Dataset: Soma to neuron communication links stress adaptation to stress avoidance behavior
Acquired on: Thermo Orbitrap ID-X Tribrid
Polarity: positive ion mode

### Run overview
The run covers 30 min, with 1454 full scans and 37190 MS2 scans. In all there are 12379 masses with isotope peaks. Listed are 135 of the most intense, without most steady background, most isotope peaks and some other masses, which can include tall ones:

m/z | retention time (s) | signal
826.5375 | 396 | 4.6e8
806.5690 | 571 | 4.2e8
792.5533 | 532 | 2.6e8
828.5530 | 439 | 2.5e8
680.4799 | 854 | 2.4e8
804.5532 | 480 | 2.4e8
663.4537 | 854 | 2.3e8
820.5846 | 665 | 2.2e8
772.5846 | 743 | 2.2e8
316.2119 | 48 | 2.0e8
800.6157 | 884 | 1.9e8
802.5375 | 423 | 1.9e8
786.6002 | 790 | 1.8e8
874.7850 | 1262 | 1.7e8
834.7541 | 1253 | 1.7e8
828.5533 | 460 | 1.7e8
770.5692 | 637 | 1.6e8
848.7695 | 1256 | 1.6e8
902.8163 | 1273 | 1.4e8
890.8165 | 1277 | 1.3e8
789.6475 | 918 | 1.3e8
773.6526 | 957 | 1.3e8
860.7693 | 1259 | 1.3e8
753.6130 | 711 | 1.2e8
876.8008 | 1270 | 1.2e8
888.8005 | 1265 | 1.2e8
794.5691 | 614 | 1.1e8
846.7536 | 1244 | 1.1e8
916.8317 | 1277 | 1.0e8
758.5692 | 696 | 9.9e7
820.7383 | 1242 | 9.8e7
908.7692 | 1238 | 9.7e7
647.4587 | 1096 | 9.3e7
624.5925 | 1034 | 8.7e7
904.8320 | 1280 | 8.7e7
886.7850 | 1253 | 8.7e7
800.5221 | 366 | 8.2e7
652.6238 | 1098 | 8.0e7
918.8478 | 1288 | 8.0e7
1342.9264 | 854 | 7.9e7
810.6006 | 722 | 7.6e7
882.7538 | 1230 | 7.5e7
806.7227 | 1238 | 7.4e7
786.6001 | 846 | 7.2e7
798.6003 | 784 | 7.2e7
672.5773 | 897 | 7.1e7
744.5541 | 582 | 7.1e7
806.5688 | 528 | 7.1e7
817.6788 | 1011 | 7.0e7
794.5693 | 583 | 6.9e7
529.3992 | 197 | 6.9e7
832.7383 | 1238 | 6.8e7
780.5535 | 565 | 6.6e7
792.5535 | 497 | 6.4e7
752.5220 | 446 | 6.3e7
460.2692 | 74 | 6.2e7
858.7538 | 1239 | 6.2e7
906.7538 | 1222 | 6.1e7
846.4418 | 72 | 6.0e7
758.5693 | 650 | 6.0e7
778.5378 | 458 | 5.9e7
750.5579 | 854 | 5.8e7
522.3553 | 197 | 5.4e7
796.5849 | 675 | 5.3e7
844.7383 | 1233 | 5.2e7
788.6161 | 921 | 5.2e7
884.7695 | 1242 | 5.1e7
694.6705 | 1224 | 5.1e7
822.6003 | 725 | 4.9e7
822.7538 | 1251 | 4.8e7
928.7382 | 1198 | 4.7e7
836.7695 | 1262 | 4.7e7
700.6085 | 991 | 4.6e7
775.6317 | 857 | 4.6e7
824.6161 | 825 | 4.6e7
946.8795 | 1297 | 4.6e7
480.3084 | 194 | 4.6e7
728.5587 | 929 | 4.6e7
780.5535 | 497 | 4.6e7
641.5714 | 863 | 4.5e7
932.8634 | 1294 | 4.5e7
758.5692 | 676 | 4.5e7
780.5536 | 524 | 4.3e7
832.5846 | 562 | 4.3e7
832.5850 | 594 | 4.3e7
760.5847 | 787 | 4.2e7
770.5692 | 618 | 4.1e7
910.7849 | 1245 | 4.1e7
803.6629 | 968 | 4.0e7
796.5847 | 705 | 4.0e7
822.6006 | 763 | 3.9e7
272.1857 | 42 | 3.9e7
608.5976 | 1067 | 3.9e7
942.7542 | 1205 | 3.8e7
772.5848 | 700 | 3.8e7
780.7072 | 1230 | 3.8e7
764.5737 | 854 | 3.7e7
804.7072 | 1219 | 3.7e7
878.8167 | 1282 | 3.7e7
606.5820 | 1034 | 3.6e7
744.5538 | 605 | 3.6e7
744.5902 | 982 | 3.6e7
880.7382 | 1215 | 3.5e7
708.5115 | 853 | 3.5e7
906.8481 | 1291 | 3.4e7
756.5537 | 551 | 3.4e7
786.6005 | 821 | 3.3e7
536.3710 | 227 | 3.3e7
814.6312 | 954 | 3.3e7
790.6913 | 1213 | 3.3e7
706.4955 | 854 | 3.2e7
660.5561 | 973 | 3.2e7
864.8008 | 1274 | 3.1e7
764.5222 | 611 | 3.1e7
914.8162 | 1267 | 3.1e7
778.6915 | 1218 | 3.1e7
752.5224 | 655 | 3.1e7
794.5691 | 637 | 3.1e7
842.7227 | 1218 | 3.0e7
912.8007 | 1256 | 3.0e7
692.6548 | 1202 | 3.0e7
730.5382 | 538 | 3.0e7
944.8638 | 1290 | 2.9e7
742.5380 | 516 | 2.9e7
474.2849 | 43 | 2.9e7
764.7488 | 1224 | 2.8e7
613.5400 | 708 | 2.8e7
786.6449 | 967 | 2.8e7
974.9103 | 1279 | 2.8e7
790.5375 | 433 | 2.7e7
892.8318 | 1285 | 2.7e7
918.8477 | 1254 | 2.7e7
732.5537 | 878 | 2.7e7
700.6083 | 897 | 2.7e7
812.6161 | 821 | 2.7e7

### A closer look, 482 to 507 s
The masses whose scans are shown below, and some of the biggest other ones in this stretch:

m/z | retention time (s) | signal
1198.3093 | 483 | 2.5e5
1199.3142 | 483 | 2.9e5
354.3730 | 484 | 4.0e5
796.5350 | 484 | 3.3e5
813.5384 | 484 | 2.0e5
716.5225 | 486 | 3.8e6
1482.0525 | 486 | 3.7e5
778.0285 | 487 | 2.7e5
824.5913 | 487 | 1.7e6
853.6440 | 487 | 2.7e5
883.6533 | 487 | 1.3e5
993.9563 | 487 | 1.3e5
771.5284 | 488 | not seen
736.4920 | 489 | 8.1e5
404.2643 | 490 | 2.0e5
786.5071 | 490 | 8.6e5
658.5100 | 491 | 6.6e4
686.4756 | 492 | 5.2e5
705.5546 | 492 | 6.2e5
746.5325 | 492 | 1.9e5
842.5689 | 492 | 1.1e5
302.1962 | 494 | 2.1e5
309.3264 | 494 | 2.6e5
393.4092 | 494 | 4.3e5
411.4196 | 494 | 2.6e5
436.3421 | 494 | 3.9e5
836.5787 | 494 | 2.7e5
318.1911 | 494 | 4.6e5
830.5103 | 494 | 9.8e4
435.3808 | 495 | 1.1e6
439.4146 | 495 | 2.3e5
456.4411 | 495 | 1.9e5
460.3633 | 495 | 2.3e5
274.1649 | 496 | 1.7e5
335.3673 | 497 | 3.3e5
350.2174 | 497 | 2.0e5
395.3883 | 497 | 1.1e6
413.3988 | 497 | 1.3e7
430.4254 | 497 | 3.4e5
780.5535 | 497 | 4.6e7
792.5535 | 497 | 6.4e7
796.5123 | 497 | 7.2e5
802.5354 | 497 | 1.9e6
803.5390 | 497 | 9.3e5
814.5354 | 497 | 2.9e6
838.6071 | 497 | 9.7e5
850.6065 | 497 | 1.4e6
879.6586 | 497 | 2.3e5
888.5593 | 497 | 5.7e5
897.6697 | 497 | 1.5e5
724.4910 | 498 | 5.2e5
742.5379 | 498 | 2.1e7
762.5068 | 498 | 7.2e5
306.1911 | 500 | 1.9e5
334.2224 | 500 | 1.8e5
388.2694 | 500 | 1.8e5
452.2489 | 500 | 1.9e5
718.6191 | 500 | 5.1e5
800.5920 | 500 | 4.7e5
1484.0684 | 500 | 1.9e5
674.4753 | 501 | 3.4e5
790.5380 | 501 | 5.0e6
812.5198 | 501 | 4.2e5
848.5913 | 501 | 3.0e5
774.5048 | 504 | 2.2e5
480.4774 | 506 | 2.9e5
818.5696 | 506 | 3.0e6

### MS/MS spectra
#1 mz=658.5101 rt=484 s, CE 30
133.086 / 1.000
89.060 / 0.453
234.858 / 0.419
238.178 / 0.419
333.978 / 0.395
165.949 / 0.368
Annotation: Best ion formula, uncertain: C33H72NO11+. Some main peaks are unassigned, so the spectrum may be mixed.

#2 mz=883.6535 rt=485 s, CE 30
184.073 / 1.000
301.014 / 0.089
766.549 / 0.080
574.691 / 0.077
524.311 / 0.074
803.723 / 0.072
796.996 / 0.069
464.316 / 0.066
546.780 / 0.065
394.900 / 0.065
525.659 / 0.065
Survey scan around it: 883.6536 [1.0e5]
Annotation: Best ion formula, uncertain: C49H92N2O9P+.
Peak assignments:
- 184.073 = C5H15NO4P+
- 464.316 = C30H42NO3+
- 524.311 = C28H47NO6P+

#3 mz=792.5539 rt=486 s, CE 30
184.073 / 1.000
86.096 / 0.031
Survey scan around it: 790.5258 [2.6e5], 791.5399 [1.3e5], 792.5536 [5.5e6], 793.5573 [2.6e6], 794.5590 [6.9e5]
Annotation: Best ion formula, uncertain: C45H79NO8P+.
Peak assignments:
- 184.073 = C5H15NO4P+

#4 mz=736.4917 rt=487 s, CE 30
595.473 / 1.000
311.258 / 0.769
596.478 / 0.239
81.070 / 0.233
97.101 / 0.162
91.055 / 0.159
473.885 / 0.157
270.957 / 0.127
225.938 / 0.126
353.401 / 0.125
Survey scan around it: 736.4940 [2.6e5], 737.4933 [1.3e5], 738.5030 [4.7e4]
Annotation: Level 3: PE 36:6 | C41H70NO8P | [M+H]+. Only the total of carbons and double bonds is known.
Peak assignments:
- 81.070 = C6H9+
- 91.055 = C7H7+
- 97.101 = C7H13+
- 311.258 = C19H35O3+

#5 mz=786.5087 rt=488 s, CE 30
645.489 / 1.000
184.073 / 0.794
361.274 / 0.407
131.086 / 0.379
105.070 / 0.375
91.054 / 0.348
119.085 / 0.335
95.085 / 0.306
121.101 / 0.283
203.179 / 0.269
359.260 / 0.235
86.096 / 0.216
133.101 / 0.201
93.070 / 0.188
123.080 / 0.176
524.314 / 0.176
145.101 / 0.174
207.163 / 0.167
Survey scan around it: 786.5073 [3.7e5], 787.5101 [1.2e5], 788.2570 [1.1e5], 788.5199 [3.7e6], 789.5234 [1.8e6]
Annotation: Composition C45H73NO8P+; not identified further.
Peak assignments:
- 86.096 = C5H12N+
- 91.054 = C7H7+
- 93.070 = C7H9+
- 95.085 = C7H11+
- 105.070 = C8H9+
- 119.085 = C9H11+
- 121.101 = C9H13+
- 123.080 = C8H11O+
- 131.086 = C10H11+
- 133.101 = C10H13+
- 145.101 = C11H13+
- 184.073 = C5H15NO4P+
- 203.179 = C15H23+
- 359.260 = C26H33N+•
- 645.489 = C39H68NO4P+•

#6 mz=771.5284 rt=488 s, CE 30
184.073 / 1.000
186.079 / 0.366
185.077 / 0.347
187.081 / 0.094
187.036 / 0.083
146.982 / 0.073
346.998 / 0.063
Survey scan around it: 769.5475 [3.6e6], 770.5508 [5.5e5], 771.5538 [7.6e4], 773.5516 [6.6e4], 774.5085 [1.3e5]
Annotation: Best ion formula, uncertain: C41H76N2O9P+.
Peak assignments:
- 184.073 = C5H15NO4P+
- 186.079 = C11H10N2O+•
- 187.036 = C4H12O6P+

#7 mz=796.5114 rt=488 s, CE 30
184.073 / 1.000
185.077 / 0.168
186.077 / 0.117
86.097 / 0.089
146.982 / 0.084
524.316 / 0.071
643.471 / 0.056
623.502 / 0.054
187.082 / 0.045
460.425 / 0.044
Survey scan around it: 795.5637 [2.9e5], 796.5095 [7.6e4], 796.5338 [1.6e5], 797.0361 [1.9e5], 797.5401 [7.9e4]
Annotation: Composition C43H75NO10P+; not identified further.
Peak assignments:
- 86.097 = C5H12N+
- 184.073 = C5H15NO4P+
- 623.502 = C41H67O4+
Chance of each structure for C43H75NO10P [M]+:
- 6% CCCc1cc(C)c(CCCCCCCCC(=O)OCC(COP(=O)(O)OCC[N+](C)(C)C)OC(=O)CCCCCCCCc2oc(CCC)c(C)c2C)o1 (in silico)
- 5% CCCc1cc(C)c(CCCCCCCCC(=O)OC(COC(=O)CCCCCCCCc2oc(CCC)c(C)c2C)COP(=O)(O)OCC[N+](C)(C)C)o1 (in silico)
- 89% not listed

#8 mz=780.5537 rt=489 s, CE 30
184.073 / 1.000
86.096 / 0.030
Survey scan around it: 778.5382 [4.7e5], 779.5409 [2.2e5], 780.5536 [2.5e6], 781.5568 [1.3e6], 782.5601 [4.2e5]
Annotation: Likely formula C44H78NO8P ([M+H]+, ion C44H79NO8P+).
Peak assignments:
- 184.073 = C5H15NO4P+

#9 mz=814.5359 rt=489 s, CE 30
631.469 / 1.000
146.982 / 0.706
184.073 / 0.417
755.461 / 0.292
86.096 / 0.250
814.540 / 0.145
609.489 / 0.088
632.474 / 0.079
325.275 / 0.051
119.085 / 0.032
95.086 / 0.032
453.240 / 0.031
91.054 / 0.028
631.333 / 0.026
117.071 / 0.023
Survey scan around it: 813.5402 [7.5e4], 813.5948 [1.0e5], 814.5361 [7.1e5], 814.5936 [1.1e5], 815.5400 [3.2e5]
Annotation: Likely formula C45H78NO8P ([M+Na]+, ion C45H78NNaO8P+).
Peak assignments:
- 86.096 = C5H12N+
- 146.982 = C2H5NaO4P+
- 755.461 = C42H69NaO8P+ loss of C3H9N
- 814.540 = precursor

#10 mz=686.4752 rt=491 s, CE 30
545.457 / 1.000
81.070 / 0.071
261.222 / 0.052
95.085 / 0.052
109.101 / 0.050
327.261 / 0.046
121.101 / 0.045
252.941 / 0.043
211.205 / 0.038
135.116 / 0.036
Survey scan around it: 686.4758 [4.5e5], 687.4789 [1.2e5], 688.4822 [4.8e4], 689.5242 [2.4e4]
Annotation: Fragments are those of a phosphatidylethanolamine. Mass fits PE 32:3, C37H68NO8P, as [M+H]+. Only the total of carbons and double bonds is known.
Peak assignments:
- 81.070 = C6H9+
- 95.085 = C7H11+
- 109.101 = C8H13+
- 121.101 = C9H13+
- 261.222 = C18H29O+
- 545.457 = C35H61O4+

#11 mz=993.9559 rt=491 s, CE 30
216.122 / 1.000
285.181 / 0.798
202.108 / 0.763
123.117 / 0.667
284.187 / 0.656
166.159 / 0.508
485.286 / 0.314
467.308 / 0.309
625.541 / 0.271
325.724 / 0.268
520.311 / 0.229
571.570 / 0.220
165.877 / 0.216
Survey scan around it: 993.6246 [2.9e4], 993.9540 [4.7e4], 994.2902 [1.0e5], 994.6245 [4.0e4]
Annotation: Fragments with one fitting formula: 166.159 C11H20N+, 123.117 C9H15+. The spectrum may be mixed.

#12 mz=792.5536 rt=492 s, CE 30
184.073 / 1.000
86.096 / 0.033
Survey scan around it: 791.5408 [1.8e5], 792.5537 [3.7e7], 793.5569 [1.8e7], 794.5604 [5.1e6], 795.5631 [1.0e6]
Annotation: Best ion formula, uncertain: C45H79NO8P+.
Peak assignments:
- 184.073 = C5H15NO4P+

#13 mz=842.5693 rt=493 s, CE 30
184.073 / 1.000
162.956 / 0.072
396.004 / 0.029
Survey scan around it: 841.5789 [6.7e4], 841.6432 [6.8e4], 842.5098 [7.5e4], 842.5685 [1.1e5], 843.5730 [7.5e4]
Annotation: Best ion formula, uncertain: C49H81NO8P+. Likely class: Glycerophospholipids.
Peak assignments:
- 184.073 = C5H15NO4P+

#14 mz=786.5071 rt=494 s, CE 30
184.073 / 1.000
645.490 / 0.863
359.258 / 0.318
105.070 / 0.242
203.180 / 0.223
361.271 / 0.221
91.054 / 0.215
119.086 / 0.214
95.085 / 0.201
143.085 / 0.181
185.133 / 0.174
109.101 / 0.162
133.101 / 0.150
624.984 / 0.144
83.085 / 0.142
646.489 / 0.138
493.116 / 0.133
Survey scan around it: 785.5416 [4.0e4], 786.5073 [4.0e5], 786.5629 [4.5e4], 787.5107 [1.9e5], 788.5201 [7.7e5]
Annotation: Composition C45H73NO8P+; not identified further.
Peak assignments:
- 83.085 = C6H11+
- 91.054 = C7H7+
- 95.085 = C7H11+
- 105.070 = C8H9+
- 109.101 = C8H13+
- 119.086 = C9H11+
- 133.101 = C10H13+
- 143.085 = C11H11+
- 184.073 = C5H15NO4P+
- 185.133 = C14H17+
- 203.180 = C15H23+
- 359.258 = C23H35O3+

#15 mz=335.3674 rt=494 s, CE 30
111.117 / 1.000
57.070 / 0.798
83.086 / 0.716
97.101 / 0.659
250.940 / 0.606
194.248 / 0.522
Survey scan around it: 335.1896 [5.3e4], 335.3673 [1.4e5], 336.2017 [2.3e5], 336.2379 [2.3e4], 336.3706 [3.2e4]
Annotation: Level 4: C24H47+.
Peak assignments:
- 57.070 = C4H9+
- 83.086 = C6H11+
- 97.101 = C7H13+
- 111.117 = C8H15+

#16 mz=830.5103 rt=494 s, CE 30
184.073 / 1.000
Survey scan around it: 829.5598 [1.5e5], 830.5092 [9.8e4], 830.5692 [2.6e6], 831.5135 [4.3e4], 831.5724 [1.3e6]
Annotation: Best ion formula, uncertain: C45H78KNO8P+. The spectrum may be mixed.

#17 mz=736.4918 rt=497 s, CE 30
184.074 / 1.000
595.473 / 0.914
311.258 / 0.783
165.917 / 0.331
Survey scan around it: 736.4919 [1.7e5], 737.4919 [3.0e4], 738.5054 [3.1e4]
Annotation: Composition C41H71NO8P+; not identified further.
Peak assignments:
- 184.074 = C5H15NO4P+
- 311.258 = C19H35O3+

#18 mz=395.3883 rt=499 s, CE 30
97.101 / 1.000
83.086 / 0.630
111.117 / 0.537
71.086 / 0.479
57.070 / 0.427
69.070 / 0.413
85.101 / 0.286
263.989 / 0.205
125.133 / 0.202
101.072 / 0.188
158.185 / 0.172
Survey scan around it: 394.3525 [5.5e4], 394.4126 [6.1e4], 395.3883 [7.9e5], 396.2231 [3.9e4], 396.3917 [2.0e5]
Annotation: Composition C26H51O2+; not identified further.
Peak assignments:
- 57.070 = C4H9+
- 69.070 = C5H9+
- 71.086 = C5H11+
- 83.086 = C6H11+
- 85.101 = C6H13+
- 97.101 = C7H13+
- 111.117 = C8H15+
- 125.133 = C9H17+

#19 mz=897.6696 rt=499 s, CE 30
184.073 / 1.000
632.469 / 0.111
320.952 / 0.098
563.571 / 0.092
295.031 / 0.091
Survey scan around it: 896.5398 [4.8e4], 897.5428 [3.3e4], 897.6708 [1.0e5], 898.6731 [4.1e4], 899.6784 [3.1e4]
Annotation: Probably PC 42:5;O, C50H90NO9P, as [M+NH4]+.
Peak assignments:
- 184.073 = C5H15NO4P+

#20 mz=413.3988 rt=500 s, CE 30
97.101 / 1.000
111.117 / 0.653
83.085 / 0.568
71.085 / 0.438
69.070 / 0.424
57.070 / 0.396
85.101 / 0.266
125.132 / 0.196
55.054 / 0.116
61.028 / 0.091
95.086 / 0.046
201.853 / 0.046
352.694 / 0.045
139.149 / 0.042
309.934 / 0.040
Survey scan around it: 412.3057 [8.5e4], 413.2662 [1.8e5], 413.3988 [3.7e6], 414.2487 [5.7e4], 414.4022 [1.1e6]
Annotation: Likely formula C26H52O3 ([M+H]+, ion C26H53O3+).
Peak assignments:
- 55.054 = C4H7+
- 57.070 = C4H9+
- 61.028 = C2H5O2+
- 69.070 = C5H9+
- 71.085 = C5H11+
- 83.085 = C6H11+
- 85.101 = C6H13+
- 95.086 = C7H11+
- 97.101 = C7H13+
- 111.117 = C8H15+
- 125.132 = C9H17+
- 139.149 = C10H19+

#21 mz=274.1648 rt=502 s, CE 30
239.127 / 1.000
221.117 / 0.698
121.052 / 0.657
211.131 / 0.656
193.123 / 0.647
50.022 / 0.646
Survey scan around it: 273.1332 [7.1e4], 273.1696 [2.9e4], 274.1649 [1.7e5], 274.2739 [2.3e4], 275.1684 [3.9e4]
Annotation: Composition C13H24NO5+; not identified further.
Peak assignments:
- 193.123 = C12H17O2+
- 221.117 = C13H17O3+ loss of 2 H2O + NH3
- 239.127 = C13H19O4+ loss of H2O + NH3

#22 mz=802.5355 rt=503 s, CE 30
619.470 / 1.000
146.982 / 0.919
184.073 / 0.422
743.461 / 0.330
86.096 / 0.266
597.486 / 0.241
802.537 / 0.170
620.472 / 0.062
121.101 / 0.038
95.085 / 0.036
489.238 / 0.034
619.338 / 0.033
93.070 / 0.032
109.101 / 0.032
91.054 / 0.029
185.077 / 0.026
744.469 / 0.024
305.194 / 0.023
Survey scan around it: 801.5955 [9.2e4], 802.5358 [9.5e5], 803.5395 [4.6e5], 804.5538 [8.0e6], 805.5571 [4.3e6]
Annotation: This mass peaks at the same time as that of scan 8, and the two masses fit one molecule, C44H78NO8P, as [M+H]+ there and [M+Na]+ here. The ion is then C44H78NNaO8P+.
Peak assignments:
- 86.096 = C5H12N+
- 146.982 = C2H5NaO4P+
- 743.461 = C41H69NaO8P+ loss of C3H9N
- 802.537 = precursor

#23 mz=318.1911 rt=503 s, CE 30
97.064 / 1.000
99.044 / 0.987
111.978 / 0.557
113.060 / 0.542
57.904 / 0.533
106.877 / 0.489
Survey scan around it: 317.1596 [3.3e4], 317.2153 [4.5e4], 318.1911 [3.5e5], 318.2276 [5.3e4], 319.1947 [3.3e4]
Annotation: Likely formula C15H24O6 ([M+NH4]+, ion C15H28NO6+).
Peak assignments:
- 97.064 = C6H9O+
- 99.044 = C5H7O2+
- 111.978 = C4O4+•
- 113.060 = C6H9O2+

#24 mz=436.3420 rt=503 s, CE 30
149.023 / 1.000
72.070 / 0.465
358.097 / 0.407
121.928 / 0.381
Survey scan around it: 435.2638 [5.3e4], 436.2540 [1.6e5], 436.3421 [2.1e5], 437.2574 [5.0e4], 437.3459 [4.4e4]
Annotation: Best ion formula, uncertain: C26H46NO4+. Some main peaks are unassigned, so the spectrum may be mixed.

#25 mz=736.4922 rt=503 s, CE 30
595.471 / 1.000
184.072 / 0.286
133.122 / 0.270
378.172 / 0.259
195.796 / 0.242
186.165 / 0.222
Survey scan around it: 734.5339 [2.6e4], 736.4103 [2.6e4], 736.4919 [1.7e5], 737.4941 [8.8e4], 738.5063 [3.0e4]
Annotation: Best ion formula, uncertain: C41H71NO8P+. This scan alone may not settle the call.
Peak assignments:
- 133.122 = C7H17O2+
- 184.072 = C5H15NO4P+
- 595.471 = C39H63O4+

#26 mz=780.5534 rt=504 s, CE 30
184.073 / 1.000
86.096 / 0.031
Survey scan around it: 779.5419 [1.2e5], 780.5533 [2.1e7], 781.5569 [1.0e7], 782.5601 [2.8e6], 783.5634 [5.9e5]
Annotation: Likely formula C44H78NO8P ([M+H]+, ion C44H79NO8P+).
Peak assignments:
- 184.073 = C5H15NO4P+

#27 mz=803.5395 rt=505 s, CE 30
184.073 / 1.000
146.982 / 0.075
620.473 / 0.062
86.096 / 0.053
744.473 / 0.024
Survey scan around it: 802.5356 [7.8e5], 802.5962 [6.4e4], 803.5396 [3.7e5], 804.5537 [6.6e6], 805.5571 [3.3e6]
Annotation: Composition C44H78NNaO8P+; not identified further. The selected precursor is its M+1 isotope peak.

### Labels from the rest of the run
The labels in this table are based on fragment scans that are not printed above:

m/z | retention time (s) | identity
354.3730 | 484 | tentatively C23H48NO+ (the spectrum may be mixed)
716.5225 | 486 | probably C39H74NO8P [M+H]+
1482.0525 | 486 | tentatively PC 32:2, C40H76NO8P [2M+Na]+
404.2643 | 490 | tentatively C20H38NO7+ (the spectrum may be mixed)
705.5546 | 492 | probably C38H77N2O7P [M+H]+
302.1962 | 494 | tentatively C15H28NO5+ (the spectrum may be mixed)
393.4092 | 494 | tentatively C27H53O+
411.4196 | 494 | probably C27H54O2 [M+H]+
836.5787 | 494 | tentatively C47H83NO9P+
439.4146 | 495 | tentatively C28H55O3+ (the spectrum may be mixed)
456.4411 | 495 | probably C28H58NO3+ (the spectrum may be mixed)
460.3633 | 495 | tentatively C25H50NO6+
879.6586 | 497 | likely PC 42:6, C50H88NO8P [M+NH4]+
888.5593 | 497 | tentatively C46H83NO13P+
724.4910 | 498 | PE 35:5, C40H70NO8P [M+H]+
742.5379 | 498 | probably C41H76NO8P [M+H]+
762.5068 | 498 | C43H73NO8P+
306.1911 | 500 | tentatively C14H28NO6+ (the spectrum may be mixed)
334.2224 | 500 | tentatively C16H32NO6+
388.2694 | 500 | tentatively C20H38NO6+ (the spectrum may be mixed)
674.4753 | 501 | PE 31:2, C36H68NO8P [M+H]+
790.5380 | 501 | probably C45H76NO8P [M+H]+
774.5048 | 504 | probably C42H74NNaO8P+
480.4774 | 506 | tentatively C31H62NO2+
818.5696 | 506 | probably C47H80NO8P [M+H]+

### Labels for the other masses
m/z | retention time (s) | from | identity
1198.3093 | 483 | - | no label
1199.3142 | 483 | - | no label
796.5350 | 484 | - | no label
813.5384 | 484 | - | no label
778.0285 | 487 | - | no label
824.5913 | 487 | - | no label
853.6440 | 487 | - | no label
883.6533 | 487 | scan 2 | tentatively C49H92N2O9P+
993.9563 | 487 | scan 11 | no label
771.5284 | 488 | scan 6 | tentatively C41H76N2O9P+ (not in the survey scan, so doubtful)
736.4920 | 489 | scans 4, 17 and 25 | PE 36:6, C41H70NO8P [M+H]+
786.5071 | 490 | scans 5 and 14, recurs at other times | C45H73NO8P+ (perhaps background, or a peak's tail)
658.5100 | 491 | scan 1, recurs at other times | tentatively C33H72NO11+ (the spectrum may be mixed) (perhaps background, or a peak's tail)
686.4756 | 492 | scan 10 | PE 32:3, C37H68NO8P [M+H]+
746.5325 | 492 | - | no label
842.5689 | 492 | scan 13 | tentatively C49H81NO8P+
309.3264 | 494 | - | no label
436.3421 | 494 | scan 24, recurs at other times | tentatively C26H46NO4+ (the spectrum may be mixed) (perhaps background, or a peak's tail)
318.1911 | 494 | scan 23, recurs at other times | probably C15H24O6 [M+NH4]+ (perhaps background, or a peak's tail)
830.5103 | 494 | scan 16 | tentatively C45H78KNO8P+ (the spectrum may be mixed)
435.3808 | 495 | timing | probably [M+Na]+ of the molecule that gives 413.3988 (C26H52O3)
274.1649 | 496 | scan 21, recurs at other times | C13H24NO5+ (perhaps background, or a peak's tail)
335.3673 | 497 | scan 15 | C24H47+
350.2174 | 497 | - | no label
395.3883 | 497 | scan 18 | C26H51O2+
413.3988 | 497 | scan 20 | probably C26H52O3 [M+H]+
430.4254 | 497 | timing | probably [M+NH4]+ of the molecule that gives 413.3988 (C26H52O3)
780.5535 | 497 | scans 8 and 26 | probably C44H78NO8P [M+H]+
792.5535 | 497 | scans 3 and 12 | tentatively C45H79NO8P+
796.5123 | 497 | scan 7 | C43H75NO10P+
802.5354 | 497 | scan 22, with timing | probably [M+Na]+ of the molecule that gives 780.5535 (C44H78NO8P)
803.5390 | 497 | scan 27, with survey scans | probably an isotope peak of 802.5354
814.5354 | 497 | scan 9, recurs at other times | probably C45H78NO8P [M+Na]+ (perhaps background, or a peak's tail)
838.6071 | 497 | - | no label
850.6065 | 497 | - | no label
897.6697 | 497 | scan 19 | likely PC 42:5;O, C50H90NO9P [M+NH4]+
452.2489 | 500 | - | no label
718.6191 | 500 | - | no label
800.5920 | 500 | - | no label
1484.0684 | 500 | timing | probably [2M+H]+ of the molecule that gives 742.5379 (C41H76NO8P)
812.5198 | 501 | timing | probably [M+Na]+ of the molecule that gives 790.5380 (C45H76NO8P)
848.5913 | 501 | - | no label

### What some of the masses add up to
- At 497 s, 2 masses probably come from one molecule, C44H78NO8P: 780.5535 [M+H]+ and 802.5354 [M+Na]+.
- At 497 s, 3 masses probably come from one molecule, C26H52O3: 413.3988 [M+H]+, 435.3808 [M+Na]+ and 430.4254 [M+NH4]+.
- At 498 s, 2 masses probably come from one molecule, C41H76NO8P: 742.5379 [M+H]+ and 1484.0684 [2M+H]+.
- At 501 s, 2 masses probably come from one molecule, C45H76NO8P: 790.5380 [M+H]+ and 812.5198 [M+Na]+.